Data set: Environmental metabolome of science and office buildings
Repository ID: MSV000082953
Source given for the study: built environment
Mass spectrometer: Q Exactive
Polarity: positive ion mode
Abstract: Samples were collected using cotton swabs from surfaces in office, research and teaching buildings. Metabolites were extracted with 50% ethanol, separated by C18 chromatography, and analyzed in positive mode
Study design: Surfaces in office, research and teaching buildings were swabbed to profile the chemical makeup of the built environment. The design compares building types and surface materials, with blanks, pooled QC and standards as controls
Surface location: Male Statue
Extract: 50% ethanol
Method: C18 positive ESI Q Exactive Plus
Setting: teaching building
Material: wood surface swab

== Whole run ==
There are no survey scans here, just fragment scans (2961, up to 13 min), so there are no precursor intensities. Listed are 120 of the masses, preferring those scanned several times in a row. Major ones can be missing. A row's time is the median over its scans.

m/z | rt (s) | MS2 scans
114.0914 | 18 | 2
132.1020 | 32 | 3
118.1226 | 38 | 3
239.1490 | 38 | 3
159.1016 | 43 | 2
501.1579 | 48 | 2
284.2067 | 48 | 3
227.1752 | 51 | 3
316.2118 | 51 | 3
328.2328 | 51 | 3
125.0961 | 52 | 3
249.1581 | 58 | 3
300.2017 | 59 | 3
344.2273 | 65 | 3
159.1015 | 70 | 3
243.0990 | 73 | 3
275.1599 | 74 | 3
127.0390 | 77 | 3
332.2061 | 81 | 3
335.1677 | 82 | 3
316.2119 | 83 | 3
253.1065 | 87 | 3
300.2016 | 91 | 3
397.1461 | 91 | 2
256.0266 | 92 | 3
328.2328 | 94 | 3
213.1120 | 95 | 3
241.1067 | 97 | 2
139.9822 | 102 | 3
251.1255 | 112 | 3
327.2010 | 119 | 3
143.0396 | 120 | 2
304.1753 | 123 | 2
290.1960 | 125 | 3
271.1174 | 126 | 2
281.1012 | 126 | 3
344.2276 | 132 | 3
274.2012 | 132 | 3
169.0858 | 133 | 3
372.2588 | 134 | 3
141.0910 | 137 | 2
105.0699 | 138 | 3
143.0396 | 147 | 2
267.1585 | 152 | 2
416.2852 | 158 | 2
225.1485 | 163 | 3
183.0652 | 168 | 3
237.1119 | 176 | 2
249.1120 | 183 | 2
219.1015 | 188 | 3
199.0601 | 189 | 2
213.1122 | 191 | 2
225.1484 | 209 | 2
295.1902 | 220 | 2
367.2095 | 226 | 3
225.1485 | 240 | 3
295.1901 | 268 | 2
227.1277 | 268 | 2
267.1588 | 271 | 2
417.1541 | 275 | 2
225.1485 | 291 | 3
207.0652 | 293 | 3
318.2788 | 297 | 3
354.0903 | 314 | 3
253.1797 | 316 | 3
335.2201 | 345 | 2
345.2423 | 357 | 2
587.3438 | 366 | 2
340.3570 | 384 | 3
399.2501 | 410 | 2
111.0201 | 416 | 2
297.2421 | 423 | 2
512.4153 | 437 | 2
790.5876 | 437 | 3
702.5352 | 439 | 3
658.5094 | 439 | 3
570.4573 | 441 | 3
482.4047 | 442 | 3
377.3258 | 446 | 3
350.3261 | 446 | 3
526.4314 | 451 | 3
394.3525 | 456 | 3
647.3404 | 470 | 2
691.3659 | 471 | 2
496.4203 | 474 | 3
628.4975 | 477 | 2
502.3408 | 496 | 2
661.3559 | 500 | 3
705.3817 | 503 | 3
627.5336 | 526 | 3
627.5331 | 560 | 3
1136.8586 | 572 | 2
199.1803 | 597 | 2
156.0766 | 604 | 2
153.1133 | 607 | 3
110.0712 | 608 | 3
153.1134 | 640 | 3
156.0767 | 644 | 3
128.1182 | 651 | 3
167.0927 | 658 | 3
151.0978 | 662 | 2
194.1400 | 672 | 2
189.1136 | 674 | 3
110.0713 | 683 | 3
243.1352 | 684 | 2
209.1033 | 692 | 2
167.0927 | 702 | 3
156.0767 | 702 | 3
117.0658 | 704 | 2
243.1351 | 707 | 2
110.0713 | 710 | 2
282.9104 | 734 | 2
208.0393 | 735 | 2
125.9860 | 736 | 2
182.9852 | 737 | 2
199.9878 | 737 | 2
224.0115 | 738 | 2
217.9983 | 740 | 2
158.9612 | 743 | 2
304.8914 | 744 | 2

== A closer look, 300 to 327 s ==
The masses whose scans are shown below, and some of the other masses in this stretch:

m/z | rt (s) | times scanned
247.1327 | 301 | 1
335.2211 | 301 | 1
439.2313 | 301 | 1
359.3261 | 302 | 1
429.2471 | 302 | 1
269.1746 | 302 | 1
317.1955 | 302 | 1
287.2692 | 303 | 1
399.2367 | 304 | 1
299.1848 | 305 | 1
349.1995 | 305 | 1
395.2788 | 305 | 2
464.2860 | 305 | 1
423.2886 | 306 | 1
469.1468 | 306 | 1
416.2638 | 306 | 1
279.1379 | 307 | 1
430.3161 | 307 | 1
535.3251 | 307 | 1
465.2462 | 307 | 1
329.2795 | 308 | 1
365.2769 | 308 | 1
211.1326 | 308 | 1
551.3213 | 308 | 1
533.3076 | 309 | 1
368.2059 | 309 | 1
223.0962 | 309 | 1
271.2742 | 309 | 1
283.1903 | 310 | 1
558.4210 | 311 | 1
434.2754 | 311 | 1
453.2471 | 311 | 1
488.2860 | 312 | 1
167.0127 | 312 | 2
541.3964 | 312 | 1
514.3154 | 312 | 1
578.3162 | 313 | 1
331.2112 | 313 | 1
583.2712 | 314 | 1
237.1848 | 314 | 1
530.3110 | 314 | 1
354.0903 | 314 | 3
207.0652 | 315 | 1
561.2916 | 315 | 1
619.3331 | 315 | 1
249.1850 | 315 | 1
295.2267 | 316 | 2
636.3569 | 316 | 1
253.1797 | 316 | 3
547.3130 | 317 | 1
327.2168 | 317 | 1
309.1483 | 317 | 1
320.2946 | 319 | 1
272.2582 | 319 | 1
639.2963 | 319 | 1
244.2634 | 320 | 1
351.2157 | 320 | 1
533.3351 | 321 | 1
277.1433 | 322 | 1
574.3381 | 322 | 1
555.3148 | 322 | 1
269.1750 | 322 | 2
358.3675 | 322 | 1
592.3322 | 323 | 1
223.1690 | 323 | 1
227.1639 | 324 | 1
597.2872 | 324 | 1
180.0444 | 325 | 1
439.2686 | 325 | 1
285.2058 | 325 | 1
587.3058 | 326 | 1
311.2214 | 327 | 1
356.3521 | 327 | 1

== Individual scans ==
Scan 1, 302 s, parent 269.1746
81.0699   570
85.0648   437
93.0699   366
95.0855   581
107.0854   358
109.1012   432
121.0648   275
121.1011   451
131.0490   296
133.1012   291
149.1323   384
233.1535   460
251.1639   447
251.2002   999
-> Composition C15H25O4+; not identified further. This ion alone may not settle the call.
Peaks: m/z 251.1639 C15H23O3+ (H2O lost); m/z 233.1535 C15H21O2+ (2 H2O lost); m/z 149.1323 C11H17+ (C4H8O4 lost); m/z 133.1012 C10H13+ (C5H12O4 lost); m/z 131.0490 C9H7O+; m/z 121.1011 C9H13+ (C6H12O4 lost); m/z 121.0648 C8H9O+ (C7H16O3 lost); m/z 109.1012 C8H13+ (C7H12O4 lost); m/z 107.0854 C8H11+ (C7H14O4 lost); m/z 95.0855 C7H11+ (C8H14O4 lost); m/z 93.0699 C7H9+ (C8H16O4 lost); m/z 85.0648 C5H9O+ (C10H16O3 lost); m/z 81.0699 C6H9+ (C9H16O4 lost)

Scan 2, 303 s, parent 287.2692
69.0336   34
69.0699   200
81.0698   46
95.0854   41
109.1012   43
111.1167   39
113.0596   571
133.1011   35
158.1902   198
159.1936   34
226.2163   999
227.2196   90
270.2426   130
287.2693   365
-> Likely formula C16H34N2O2 ([M+H]+, ion C16H35N2O2+).
Peaks: m/z 287.2693 precursor; m/z 270.2426 C16H32NO2+ (NH3 lost); m/z 226.2163 C14H28NO+ (C2H7NO lost); m/z 158.1902 C10H24N+ (C6H11NO2 lost); m/z 113.0596 C6H9O2+; m/z 109.1012 C8H13+; m/z 95.0854 C7H11+; m/z 81.0698 C6H9+; m/z 69.0699 C5H9+

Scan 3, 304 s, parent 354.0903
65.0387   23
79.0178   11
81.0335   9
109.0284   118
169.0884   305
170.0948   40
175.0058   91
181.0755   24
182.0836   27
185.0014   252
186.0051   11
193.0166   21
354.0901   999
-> Tentatively 3-[(4-anilinophenyl)diazenyl]benzene-1-sulfonic acid, O=S(=O)(O)c1cccc(N=Nc2ccc(Nc3ccccc3)cc2)c1 or a related isomer (C18H15N3O3S, [M+H]+).
Peaks: m/z 354.0901 precursor; m/z 185.0014 C6H5N2O3S+ (C12H11N lost); m/z 181.0755 C12H9N2+ (C6H7NO3S lost); m/z 169.0884 C12H11N+•; m/z 109.0284 C6H5O2+; m/z 65.0387 C5H5+
Ranked candidates for C18H15N3O3S [M+H]+: 3-[(4-anilinophenyl)diazenyl]benzene-1-sulfonic acid, O=S(=O)(O)c1cccc(N=Nc2ccc(Nc3ccccc3)cc2)c1: 0.34; 4-[(4-anilinophenyl)diazenyl]benzenesulfonic acid, O=S(=O)(O)c1ccc(N=Nc2ccc(Nc3ccccc3)cc2)cc1: 0.34; other: 0.32

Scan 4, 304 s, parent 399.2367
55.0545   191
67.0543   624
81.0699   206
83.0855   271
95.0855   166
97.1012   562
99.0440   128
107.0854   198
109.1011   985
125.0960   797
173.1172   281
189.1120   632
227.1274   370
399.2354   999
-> Likely formula C21H34O7 ([M+H]+, ion C21H35O7+).
Peaks: m/z 399.2354 precursor; m/z 227.1274 C12H19O4+ (C9H16O3 lost); m/z 189.1120 C9H17O4+; m/z 173.1172 C9H17O3+; m/z 125.0960 C8H13O+; m/z 109.1011 C8H13+; m/z 107.0854 C8H11+; m/z 99.0440 C5H7O2+; m/z 97.1012 C7H13+; m/z 95.0855 C7H11+; m/z 83.0855 C6H11+; m/z 81.0699 C6H9+; m/z 67.0543 C5H7+; m/z 55.0545 C4H7+

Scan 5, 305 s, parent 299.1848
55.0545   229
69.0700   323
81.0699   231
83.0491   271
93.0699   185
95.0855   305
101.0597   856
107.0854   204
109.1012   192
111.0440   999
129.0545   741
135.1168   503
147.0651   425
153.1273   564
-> Composition C16H27O5+; not identified further.
Peaks: m/z 153.1273 C10H17O+ (C6H10O4 lost); m/z 147.0651 C6H11O4+ (C10H16O lost); m/z 135.1168 C10H15+ (C6H12O5 lost); m/z 129.0545 C6H9O3+ (C10H18O2 lost); m/z 111.0440 C6H7O2+ (C10H20O3 lost); m/z 109.1012 C8H13+ (C8H14O5 lost); m/z 107.0854 C8H11+ (C8H16O5 lost); m/z 101.0597 C5H9O2+ (C11H18O3 lost); m/z 95.0855 C7H11+; m/z 93.0699 C7H9+; m/z 83.0491 C5H7O+; m/z 81.0699 C6H9+; m/z 69.0700 C5H9+; m/z 55.0545 C4H7+

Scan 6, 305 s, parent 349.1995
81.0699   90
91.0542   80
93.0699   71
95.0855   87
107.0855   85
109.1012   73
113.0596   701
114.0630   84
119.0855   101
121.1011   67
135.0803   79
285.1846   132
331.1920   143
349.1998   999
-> Likely formula C20H28O5 ([M+H]+, ion C20H29O5+).
Peaks: m/z 349.1998 precursor; m/z 285.1846 C19H25O2+ (CH2O2 + H2O lost); m/z 135.0803 C9H11O+; m/z 121.1011 C9H13+; m/z 119.0855 C9H11+; m/z 113.0596 C6H9O2+; m/z 109.1012 C8H13+; m/z 107.0855 C8H11+; m/z 95.0855 C7H11+; m/z 93.0699 C7H9+; m/z 91.0542 C7H7+; m/z 81.0699 C6H9+

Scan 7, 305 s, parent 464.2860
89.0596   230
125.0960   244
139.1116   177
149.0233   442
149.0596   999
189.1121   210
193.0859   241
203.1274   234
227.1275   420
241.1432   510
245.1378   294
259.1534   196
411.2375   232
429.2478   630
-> Tentative composition C22H42NO9+.
Peaks: m/z 429.2478 C22H37O8+ (H2O + NH3 lost); m/z 411.2375 C22H35O7+ (2 H2O + NH3 lost); m/z 259.1534 C13H23O5+; m/z 245.1378 C12H21O5+; m/z 241.1432 C13H21O4+; m/z 227.1275 C12H19O4+; m/z 203.1274 C10H19O4+; m/z 193.0859 C11H13O3+; m/z 189.1121 C9H17O4+; m/z 149.0596 C9H9O2+; m/z 149.0233 C8H5O3+; m/z 139.1116 C9H15O+; m/z 125.0960 C8H13O+; m/z 89.0596 C4H9O2+

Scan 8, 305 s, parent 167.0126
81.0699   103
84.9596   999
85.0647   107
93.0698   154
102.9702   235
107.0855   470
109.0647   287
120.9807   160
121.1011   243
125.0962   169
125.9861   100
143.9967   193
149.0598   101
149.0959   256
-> Reads as inorganic or metal-containing ion. This scan alone may not settle the call.

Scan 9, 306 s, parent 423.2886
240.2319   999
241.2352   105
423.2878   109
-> [M+H]+ of C20H42N2O5S; probably CCCCCCCCCCCC(=O)NCCC[N+](C)(C)CC(O)CS(=O)(=O)[O-] or a near isomer. Likely class: Fatty Acyls.
Peaks: m/z 423.2878 precursor; m/z 240.2319 C15H30NO+ (C5H13NO4S lost)

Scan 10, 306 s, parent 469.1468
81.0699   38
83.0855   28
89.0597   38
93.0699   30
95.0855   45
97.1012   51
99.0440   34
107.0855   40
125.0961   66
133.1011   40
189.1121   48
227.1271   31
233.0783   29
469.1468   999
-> Likely formula C23H26O9 ([M+Na]+, ion C23H26NaO9+).
Peaks: m/z 469.1468 precursor; m/z 233.0783 C11H14NaO4+; m/z 227.1271 C12H19O4+; m/z 189.1121 C9H17O4+; m/z 133.1011 C10H13+; m/z 125.0961 C8H13O+; m/z 107.0855 C8H11+; m/z 99.0440 C5H7O2+; m/z 97.1012 C7H13+; m/z 95.0855 C7H11+; m/z 93.0699 C7H9+; m/z 89.0597 C4H9O2+; m/z 83.0855 C6H11+; m/z 81.0699 C6H9+

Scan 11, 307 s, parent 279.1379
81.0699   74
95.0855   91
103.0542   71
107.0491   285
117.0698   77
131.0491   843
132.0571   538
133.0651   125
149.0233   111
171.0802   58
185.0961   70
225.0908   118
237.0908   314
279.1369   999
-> Tentative composition C19H19O2+.
Peaks: m/z 279.1369 precursor; m/z 237.0908 C16H13O2+ (C3H6 lost); m/z 225.0908 C15H13O2+ (C4H6 lost); m/z 185.0961 C13H13O+ (C6H6O lost); m/z 171.0802 C12H11O+ (C7H8O lost); m/z 133.0651 C9H9O+ (C10H10O lost); m/z 132.0571 C9H8O+•; m/z 131.0491 C9H7O+ (C10H12O lost); m/z 117.0698 C9H9+ (C10H10O2 lost); m/z 107.0491 C7H7O+ (C12H12O lost); m/z 103.0542 C8H7+ (C11H12O2 lost); m/z 95.0855 C7H11+ (C12H8O2 lost); m/z 81.0699 C6H9+ (C13H10O2 lost)

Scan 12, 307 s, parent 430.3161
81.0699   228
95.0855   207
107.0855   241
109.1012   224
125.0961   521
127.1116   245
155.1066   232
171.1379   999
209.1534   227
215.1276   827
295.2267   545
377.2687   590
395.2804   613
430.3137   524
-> Likely formula C23H40O6 ([M+NH4]+, ion C23H44NO6+).
Peaks: m/z 430.3137 precursor; m/z 395.2804 C23H39O5+ (H2O + NH3 lost); m/z 377.2687 C23H37O4+ (2 H2O + NH3 lost); m/z 295.2267 C18H31O3+ (C5H13NO3 lost); m/z 215.1276 C11H19O4+; m/z 209.1534 C13H21O2+; m/z 171.1379 C10H19O2+; m/z 155.1066 C9H15O2+; m/z 127.1116 C8H15O+; m/z 125.0961 C8H13O+; m/z 109.1012 C8H13+; m/z 107.0855 C8H11+; m/z 95.0855 C7H11+; m/z 81.0699 C6H9+

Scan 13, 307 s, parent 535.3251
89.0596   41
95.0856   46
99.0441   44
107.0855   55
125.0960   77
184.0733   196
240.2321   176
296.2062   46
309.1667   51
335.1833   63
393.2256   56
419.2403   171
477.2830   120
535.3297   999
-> Fragments with one fitting formula: 125.0960 C8H13O+, 107.0855 C8H11+, 99.0441 C5H7O2+, 95.0856 C7H11+, 89.0596 C4H9O2+. Commonly read as 89.0596 (polyethylene glycol unit), though other structures fit. Formula: undetermined. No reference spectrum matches.

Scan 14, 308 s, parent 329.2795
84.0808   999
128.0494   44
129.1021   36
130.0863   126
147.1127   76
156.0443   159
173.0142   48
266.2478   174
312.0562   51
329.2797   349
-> Neutral formula C18H36N2O3 ([M+H]+); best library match Lauroyl Lysine, SMILES CCCCCCCCCCCC(=O)NCCCCC(N)C(=O)O. Ambiguous: Lys-C12:0 fits too.
Peaks: m/z 329.2797 precursor; m/z 266.2478 C17H32NO+ (CH5NO2 lost); m/z 147.1127 C6H15N2O2+ (C12H22O lost); m/z 130.0863 C6H12NO2+ (C12H25NO lost); m/z 129.1021 C6H13N2O+; m/z 84.0808 C5H10N+

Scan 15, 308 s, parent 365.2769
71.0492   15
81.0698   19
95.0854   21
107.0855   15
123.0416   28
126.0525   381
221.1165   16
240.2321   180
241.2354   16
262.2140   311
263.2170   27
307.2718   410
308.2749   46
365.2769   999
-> [M+Na]+ of C19H38N2O3; probably Lauramidopropyl betaine, CCCCCCCCCCCC(=O)NCCC[N+](C)(C)CC(=O)[O-] or a near isomer.
Peaks: m/z 365.2769 precursor; m/z 307.2718 C17H36N2NaO+ (C2H2O2 lost); m/z 262.2140 C15H29NNaO+ (C4H9NO2 lost); m/z 240.2321 C15H30NO+ (C4H8NNaO2 lost); m/z 126.0525 C4H9NNaO2+; m/z 123.0416 C5H8NaO2+; m/z 95.0854 C7H11+; m/z 81.0698 C6H9+

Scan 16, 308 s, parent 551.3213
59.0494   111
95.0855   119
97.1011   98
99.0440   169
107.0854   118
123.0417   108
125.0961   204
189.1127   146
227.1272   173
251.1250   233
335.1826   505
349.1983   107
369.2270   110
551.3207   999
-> Fragments with one fitting formula: 125.0961 C8H13O+, 107.0854 C8H11+, 99.0440 C5H7O2+, 97.1011 C7H13+, 95.0855 C7H11+, 59.0494 C3H7O+. Formula: undetermined. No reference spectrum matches.

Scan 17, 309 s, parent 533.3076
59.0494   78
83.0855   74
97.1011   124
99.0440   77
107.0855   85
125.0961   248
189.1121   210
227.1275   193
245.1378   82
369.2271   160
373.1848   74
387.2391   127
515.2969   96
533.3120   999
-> Precursor loses H2O to 515.2969. Fragments with one fitting formula: 125.0961 C8H13O+, 107.0855 C8H11+, 99.0440 C5H7O2+, 97.1011 C7H13+, 83.0855 C6H11+, 59.0494 C3H7O+. Ranked ion formulas (unconfirmed): C28H46NaO8+ 0.32. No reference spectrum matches.

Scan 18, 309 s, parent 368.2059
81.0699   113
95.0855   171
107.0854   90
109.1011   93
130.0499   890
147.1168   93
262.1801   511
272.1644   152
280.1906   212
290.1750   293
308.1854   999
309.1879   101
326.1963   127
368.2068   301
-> Tentative composition C19H30NO6+.
Peaks: m/z 368.2068 precursor; m/z 326.1963 C17H28NO5+ (C2H2O lost); m/z 308.1854 C17H26NO4+ (C2H4O2 lost); m/z 290.1750 C17H24NO3+ (C2H6O3 lost); m/z 280.1906 C16H26NO3+ (C3H4O3 lost); m/z 272.1644 C17H22NO2+; m/z 262.1801 C16H24NO2+ (C3H6O4 lost); m/z 147.1168 C11H15+; m/z 130.0499 C5H8NO3+; m/z 109.1011 C8H13+; m/z 107.0854 C8H11+; m/z 95.0855 C7H11+; m/z 81.0699 C6H9+

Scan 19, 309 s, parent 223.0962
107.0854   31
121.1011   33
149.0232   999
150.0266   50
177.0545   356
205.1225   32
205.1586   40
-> [M+H]+ of C12H14O4, probably Diethyl phthalate, CCOC(=O)c1ccccc1C(=O)OCC.
Peaks: m/z 177.0545 C10H9O3+ (C2H6O lost); m/z 149.0232 C8H5O3+ (C4H10O lost)
Ranked candidates for C12H14O4 [M+H]+: Diethyl phthalate, CCOC(=O)c1ccccc1C(=O)OCC: 0.82; other: 0.18

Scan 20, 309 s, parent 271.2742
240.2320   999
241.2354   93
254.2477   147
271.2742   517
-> Tentatively N-[3-(methylamino)propyl]dodecanamide, CCCCCCCCCCCC(=O)NCCCNC or a related isomer (C16H34N2O, [M+H]+).
Peaks: m/z 271.2742 precursor; m/z 254.2477 C16H32NO+ (NH3 lost); m/z 240.2320 C15H30NO+ (CH5N lost)

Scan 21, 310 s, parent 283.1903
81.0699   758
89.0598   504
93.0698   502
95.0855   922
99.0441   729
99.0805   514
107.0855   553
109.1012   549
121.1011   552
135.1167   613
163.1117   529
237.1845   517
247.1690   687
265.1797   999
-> Composition C16H27O4+; not identified further.
Peaks: m/z 265.1797 C16H25O3+ (H2O lost); m/z 247.1690 C16H23O2+ (2 H2O lost); m/z 237.1845 C15H25O2+ (CH2O2 lost); m/z 163.1117 C11H15O+ (C5H12O3 lost); m/z 135.1167 C10H15+ (C6H12O4 lost); m/z 121.1011 C9H13+ (C7H14O4 lost); m/z 109.1012 C8H13+ (C8H14O4 lost); m/z 107.0855 C8H11+ (C8H16O4 lost); m/z 99.0805 C6H11O+ (C10H16O3 lost); m/z 99.0441 C5H7O2+ (C11H20O2 lost); m/z 95.0855 C7H11+ (C9H16O4 lost); m/z 93.0698 C7H9+ (C9H18O4 lost); m/z 81.0699 C6H9+

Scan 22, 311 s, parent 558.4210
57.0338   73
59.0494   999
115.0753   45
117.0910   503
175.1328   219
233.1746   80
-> [M+NH4]+ of C27H56O10, probably PPG (9), CC(O)COC(C)COC(C)COC(C)COC(C)COC(C)COC(C)COC(C)COC(C)CO.
Peaks: m/z 233.1746 C12H25O4+; m/z 175.1328 C9H19O3+; m/z 117.0910 C6H13O2+; m/z 115.0753 C6H11O2+; m/z 59.0494 C3H7O+; m/z 57.0338 C3H5O+
Ranked candidates for C27H56O10 [M+NH4]+: PPG (9), CC(O)COC(C)COC(C)COC(C)COC(C)COC(C)COC(C)COC(C)COC(C)CO: 0.88; other: 0.12

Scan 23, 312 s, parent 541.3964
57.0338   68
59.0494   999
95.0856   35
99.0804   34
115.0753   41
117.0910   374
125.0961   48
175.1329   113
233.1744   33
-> Appears at about the same time as scan 22, and the two masses fit one molecule, C27H56O10, as [M+NH4]+ there and [M+H]+ here. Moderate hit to PPG (9), CC(O)COC(C)COC(C)COC(C)COC(C)COC(C)COC(C)COC(C)COC(C)CO; C27H56O10 as [M+H]+. The formula is firmer than the structure.
Peaks: m/z 233.1744 C12H25O4+; m/z 175.1329 C9H19O3+; m/z 117.0910 C6H13O2+; m/z 115.0753 C6H11O2+; m/z 99.0804 C6H11O+; m/z 59.0494 C3H7O+; m/z 57.0338 C3H5O+

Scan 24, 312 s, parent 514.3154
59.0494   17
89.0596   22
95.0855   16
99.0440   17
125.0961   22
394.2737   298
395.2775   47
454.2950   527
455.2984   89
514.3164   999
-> Likely formula C30H43NO6 ([M+H]+, ion C30H44NO6+).
Peaks: m/z 514.3164 precursor; m/z 454.2950 C28H40NO4+ (C2H4O2 lost); m/z 394.2737 C26H36NO2+ (C4H8O4 lost); m/z 125.0961 C8H13O+

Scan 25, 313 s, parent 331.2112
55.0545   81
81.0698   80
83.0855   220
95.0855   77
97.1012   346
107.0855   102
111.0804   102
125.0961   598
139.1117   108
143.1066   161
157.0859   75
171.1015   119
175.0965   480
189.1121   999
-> Likely formula C17H30O6 ([M+H]+, ion C17H31O6+).
Peaks: m/z 189.1121 C9H17O4+ (C8H14O2 lost); m/z 175.0965 C8H15O4+ (C9H16O2 lost); m/z 171.1015 C9H15O3+ (C8H16O3 lost); m/z 157.0859 C8H13O3+ (C9H18O3 lost); m/z 143.1066 C8H15O2+ (C9H16O4 lost); m/z 139.1117 C9H15O+ (C8H16O5 lost); m/z 125.0961 C8H13O+; m/z 111.0804 C7H11O+; m/z 107.0855 C8H11+; m/z 97.1012 C7H13+; m/z 95.0855 C7H11+; m/z 83.0855 C6H11+; m/z 81.0698 C6H9+; m/z 55.0545 C4H7+

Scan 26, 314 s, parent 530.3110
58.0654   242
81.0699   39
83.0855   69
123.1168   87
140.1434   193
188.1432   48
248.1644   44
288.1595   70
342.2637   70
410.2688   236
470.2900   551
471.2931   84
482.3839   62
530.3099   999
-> Tentative composition C30H44NO7+.
Peaks: m/z 530.3099 precursor; m/z 470.2900 C28H40NO5+ (C2H4O2 lost); m/z 410.2688 C26H36NO3+ (C4H8O4 lost); m/z 342.2637 C19H36NO4+ (C11H8O3 lost); m/z 288.1595 C17H22NO3+; m/z 248.1644 C15H22NO2+; m/z 188.1432 C13H18N+; m/z 140.1434 C9H18N+; m/z 123.1168 C9H15+; m/z 83.0855 C6H11+; m/z 81.0699 C6H9+; m/z 58.0654 C3H8N+

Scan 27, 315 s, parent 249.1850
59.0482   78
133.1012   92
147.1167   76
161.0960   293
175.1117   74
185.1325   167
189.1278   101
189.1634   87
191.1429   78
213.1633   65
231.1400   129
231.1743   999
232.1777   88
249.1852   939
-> Likely formula C16H24O2 ([M+H]+, ion C16H25O2+).
Peaks: m/z 249.1852 precursor; m/z 231.1743 C16H23O+ (H2O lost); m/z 213.1633 C16H21+ (2 H2O lost); m/z 191.1429 C13H19O+ (C3H6O lost); m/z 189.1634 C14H21+ (C2H4O2 lost); m/z 189.1278 C13H17O+ (C3H8O lost); m/z 185.1325 C14H17+; m/z 175.1117 C12H15O+ (C4H10O lost); m/z 161.0960 C11H13O+ (C5H12O lost); m/z 147.1167 C11H15+ (C5H10O2 lost); m/z 133.1012 C10H13+ (C6H12O2 lost); m/z 59.0482 C3H7O+ (C13H18O lost)

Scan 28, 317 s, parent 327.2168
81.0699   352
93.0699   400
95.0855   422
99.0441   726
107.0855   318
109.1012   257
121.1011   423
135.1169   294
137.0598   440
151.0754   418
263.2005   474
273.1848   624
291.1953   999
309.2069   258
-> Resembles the [M+H-H2O]+ spectrum of FA 18:2;O3 (m/z 311.2217); the precursor differs by +O. 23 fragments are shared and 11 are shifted. That gives C18H31O5+. The formula is firmer than the structure.
Peaks: m/z 309.2069 C18H29O4+ (H2O lost); m/z 291.1953 C18H27O3+ (2 H2O lost); m/z 273.1848 C18H25O2+ (3 H2O lost); m/z 151.0754 C9H11O2+ (C9H20O3 lost); m/z 135.1169 C10H15+ (C8H16O5 lost); m/z 121.1011 C9H13+; m/z 109.1012 C8H13+; m/z 107.0855 C8H11+; m/z 99.0441 C5H7O2+; m/z 95.0855 C7H11+; m/z 93.0699 C7H9+; m/z 81.0699 C6H9+

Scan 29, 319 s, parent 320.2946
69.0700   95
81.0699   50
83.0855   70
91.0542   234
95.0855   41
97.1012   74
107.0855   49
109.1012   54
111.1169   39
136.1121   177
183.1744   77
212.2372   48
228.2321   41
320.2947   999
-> Composition C21H38NO+; not identified further. Likely class: Benzene and substituted derivatives.
Peaks: m/z 320.2947 precursor; m/z 228.2321 C14H30NO+ (C7H8 lost); m/z 212.2372 C14H30N+ (C7H8O lost); m/z 183.1744 C12H23O+ (C9H15N lost); m/z 136.1121 C9H14N+ (C12H24O lost); m/z 111.1169 C8H15+; m/z 109.1012 C8H13+; m/z 107.0855 C8H11+; m/z 97.1012 C7H13+; m/z 95.0855 C7H11+; m/z 91.0542 C7H7+; m/z 83.0855 C6H11+; m/z 81.0699 C6H9+; m/z 69.0700 C5H9+
Ranked candidates for C21H38NO [M]+: benzyl-(2-hydroxydodecyl)-dimethylazanium, CCCCCCCCCCC(O)C[N+](C)(C)Cc1ccccc1: 0.10; CCCCCCCCCCCC(O)[N+](C)(C)Cc1ccccc1 (in silico): 0.06; other: 0.84

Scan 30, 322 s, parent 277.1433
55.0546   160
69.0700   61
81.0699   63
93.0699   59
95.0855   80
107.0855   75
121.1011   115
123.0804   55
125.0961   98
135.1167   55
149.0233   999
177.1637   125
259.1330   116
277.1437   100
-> Likely formula C16H20O4 ([M+H]+, ion C16H21O4+). Likely class: Benzene and substituted derivatives. This scan alone may not settle the call.
Peaks: m/z 277.1437 precursor; m/z 259.1330 C16H19O3+ (H2O lost); m/z 177.1637 C13H21+ (C3O4 lost); m/z 149.0233 C8H5O3+ (C8H16O lost); m/z 135.1167 C10H15+ (C6H6O4 lost); m/z 125.0961 C8H13O+ (C8H8O3 lost); m/z 123.0804 C8H11O+ (C8H10O3 lost); m/z 121.1011 C9H13+ (C7H8O4 lost); m/z 107.0855 C8H11+ (C8H10O4 lost); m/z 95.0855 C7H11+ (C9H10O4 lost); m/z 93.0699 C7H9+ (C9H12O4 lost); m/z 81.0699 C6H9+ (C10H12O4 lost); m/z 69.0700 C5H9+; m/z 55.0546 C4H7+

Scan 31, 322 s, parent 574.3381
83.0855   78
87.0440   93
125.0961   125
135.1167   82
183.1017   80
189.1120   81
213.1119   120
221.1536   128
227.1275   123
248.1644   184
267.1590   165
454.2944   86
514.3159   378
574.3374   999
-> Precursor loses C2H4O2 to 514.3159. Ranked ion formulas (unconfirmed): C32H48NO8+ 0.54. If C32H48NO8+: fragment formulas: 514.3159 C30H44NO6+, 454.2944 C28H40NO4+, 267.1590 C15H23O4+, 248.1644 C15H22NO2+, 227.1275 C12H19O4+, 221.1536 C14H21O2+, 213.1119 C11H17O4+, 189.1120 C9H17O4+, 183.1017 C10H15O3+, 135.1167 C10H15+, 125.0961 C8H13O+, 87.0440 C4H7O2+, 83.0855 C6H11+. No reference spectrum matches.

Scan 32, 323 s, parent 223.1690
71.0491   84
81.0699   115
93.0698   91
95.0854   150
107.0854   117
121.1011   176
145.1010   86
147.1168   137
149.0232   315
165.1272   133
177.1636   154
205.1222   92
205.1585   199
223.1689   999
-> Composition C14H23O2+; not identified further.
Peaks: m/z 223.1689 precursor; m/z 205.1585 C14H21O+ (H2O lost); m/z 177.1636 C13H21+ (CH2O2 lost); m/z 165.1272 C11H17O+ (C3H6O lost); m/z 147.1168 C11H15+ (C3H8O2 lost); m/z 145.1010 C11H13+; m/z 121.1011 C9H13+ (C5H10O2 lost); m/z 107.0854 C8H11+ (C6H12O2 lost); m/z 95.0854 C7H11+ (C7H12O2 lost); m/z 93.0698 C7H9+ (C7H14O2 lost); m/z 81.0699 C6H9+ (C8H14O2 lost); m/z 71.0491 C4H7O+ (C10H16O lost)

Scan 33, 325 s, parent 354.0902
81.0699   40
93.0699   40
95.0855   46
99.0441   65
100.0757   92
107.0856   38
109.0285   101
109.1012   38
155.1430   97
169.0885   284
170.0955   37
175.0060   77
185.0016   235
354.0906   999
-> Likely formula C18H15N3O3S ([M+H]+, ion C18H16N3O3S+).
Peaks: m/z 354.0906 precursor; m/z 185.0016 C6H5N2O3S+ (C12H11N lost); m/z 170.0955 C12H12N+ (C6H4N2O3S lost); m/z 169.0885 C12H11N+•; m/z 109.0285 C6H5O2+; m/z 107.0856 C8H11+; m/z 99.0441 C5H7O2+; m/z 93.0699 C7H9+; m/z 81.0699 C6H9+
Ranked candidates for C18H15N3O3S [M+H]+: 4-[(4-anilinophenyl)diazenyl]benzenesulfonic acid, O=S(=O)(O)c1ccc(N=Nc2ccc(Nc3ccccc3)cc2)cc1: 0.13; 3-[(4-anilinophenyl)diazenyl]benzene-1-sulfonic acid, O=S(=O)(O)c1cccc(N=Nc2ccc(Nc3ccccc3)cc2)c1: 0.12; other: 0.75

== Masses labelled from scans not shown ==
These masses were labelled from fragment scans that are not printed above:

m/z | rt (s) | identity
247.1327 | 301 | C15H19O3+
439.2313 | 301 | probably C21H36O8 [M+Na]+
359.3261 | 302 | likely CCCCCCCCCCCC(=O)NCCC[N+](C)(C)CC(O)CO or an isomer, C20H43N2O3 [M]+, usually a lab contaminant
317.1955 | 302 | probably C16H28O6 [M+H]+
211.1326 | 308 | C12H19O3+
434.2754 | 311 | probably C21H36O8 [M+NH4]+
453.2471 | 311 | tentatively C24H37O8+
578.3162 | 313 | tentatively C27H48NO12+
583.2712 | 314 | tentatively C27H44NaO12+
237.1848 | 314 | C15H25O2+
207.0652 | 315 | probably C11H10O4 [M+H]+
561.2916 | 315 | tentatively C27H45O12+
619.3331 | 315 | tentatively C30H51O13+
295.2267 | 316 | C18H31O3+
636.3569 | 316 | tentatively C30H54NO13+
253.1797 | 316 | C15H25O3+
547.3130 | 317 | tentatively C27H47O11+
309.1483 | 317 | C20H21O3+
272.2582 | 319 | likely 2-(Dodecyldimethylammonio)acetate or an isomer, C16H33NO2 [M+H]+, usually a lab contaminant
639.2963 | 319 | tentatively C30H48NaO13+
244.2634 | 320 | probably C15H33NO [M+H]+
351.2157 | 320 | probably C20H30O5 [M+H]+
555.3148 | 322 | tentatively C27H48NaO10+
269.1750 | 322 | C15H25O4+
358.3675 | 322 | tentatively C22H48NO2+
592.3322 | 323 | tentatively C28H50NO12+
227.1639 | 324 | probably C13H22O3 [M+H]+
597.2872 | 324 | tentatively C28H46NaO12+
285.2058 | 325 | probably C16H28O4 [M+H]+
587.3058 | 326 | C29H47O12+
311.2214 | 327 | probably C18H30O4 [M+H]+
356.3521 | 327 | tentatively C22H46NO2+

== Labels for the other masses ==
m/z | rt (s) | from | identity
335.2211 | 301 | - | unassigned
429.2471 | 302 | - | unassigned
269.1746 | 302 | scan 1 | probably C15H25O4+
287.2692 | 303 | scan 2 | probably C16H34N2O2 [M+H]+
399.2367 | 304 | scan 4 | probably C21H34O7 [M+H]+
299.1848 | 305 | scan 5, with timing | probably [M+H-H2O]+ of the molecule that gives 317.1955 (C16H28O6)
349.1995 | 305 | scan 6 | probably C20H28O5 [M+H]+
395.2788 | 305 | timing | probably [M+H-H2O]+ of the molecule that gives 430.3161 (C23H40O6)
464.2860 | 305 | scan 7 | tentatively C22H42NO9+
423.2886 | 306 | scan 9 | likely CCCCCCCCCCCC(=O)NCCC[N+](C)(C)CC(O)CS(=O)(=O)[O-] or an isomer, C20H42N2O5S [M+H]+, usually a lab contaminant
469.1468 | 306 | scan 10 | probably C23H26O9 [M+Na]+
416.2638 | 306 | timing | probably [M+NH4]+ of the molecule that gives 399.2367 (C21H34O7)
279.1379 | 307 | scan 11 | tentatively C19H19O2+
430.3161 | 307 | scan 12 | probably C23H40O6 [M+NH4]+
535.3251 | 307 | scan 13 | unassigned
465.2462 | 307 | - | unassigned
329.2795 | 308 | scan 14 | putatively Lauroyl Lysine or an isomer, C18H36N2O3 [M+H]+
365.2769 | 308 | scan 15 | likely Lauramidopropyl betaine or an isomer, C19H38N2O3 [M+Na]+, usually a lab contaminant
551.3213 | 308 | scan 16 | unassigned
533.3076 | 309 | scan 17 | unassigned
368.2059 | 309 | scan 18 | tentatively C19H30NO6+
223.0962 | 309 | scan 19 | likely Diethyl phthalate, C12H14O4 [M+H]+, usually a lab contaminant
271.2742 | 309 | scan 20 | tentatively N-[3-(methylamino)propyl]dodecanamide or an isomer, C16H34N2O [M+H]+, usually a lab contaminant
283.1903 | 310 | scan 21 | C16H27O4+
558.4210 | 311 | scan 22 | likely PPG (9), C27H56O10 [M+NH4]+, usually a lab contaminant
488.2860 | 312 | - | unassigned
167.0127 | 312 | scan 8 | probably an inorganic or metal-containing ion
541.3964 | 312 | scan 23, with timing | probably [M+H]+ of the molecule that gives 558.4210 (likely PPG (9)), usually a lab contaminant
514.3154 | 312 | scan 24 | probably C30H43NO6 [M+H]+
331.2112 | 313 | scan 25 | probably C17H30O6 [M+H]+
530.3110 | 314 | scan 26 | tentatively C30H44NO7+
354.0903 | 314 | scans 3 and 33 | tentatively 3-[(4-anilinophenyl)diazenyl]benzene-1-sulfonic acid or an isomer, C18H15N3O3S [M+H]+, usually a lab contaminant
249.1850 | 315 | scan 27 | probably C16H24O2 [M+H]+
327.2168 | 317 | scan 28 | C18H31O5+
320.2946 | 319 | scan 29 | C21H38NO+
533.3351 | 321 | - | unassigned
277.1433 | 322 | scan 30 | probably C16H20O4 [M+H]+
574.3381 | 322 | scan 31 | unassigned
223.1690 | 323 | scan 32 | C14H23O2+
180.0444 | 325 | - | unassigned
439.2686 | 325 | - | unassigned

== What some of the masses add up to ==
- At 302 s, 2 masses probably come from one molecule, C16H28O6: 317.1955 [M+H]+ and 299.1848 [M+H-H2O]+.
- At 304 s, 2 masses probably come from one molecule, C21H34O7: 399.2367 [M+H]+ and 416.2638 [M+NH4]+.
- At 307 s, 2 masses probably come from one molecule, C23H40O6: 430.3161 [M+NH4]+ and 395.2788 [M+H-H2O]+.
- At 311 s, 2 masses probably come from one molecule, likely PPG (9) (C27H56O10), usually a lab contaminant: 558.4210 [M+NH4]+ and 541.3964 [M+H]+.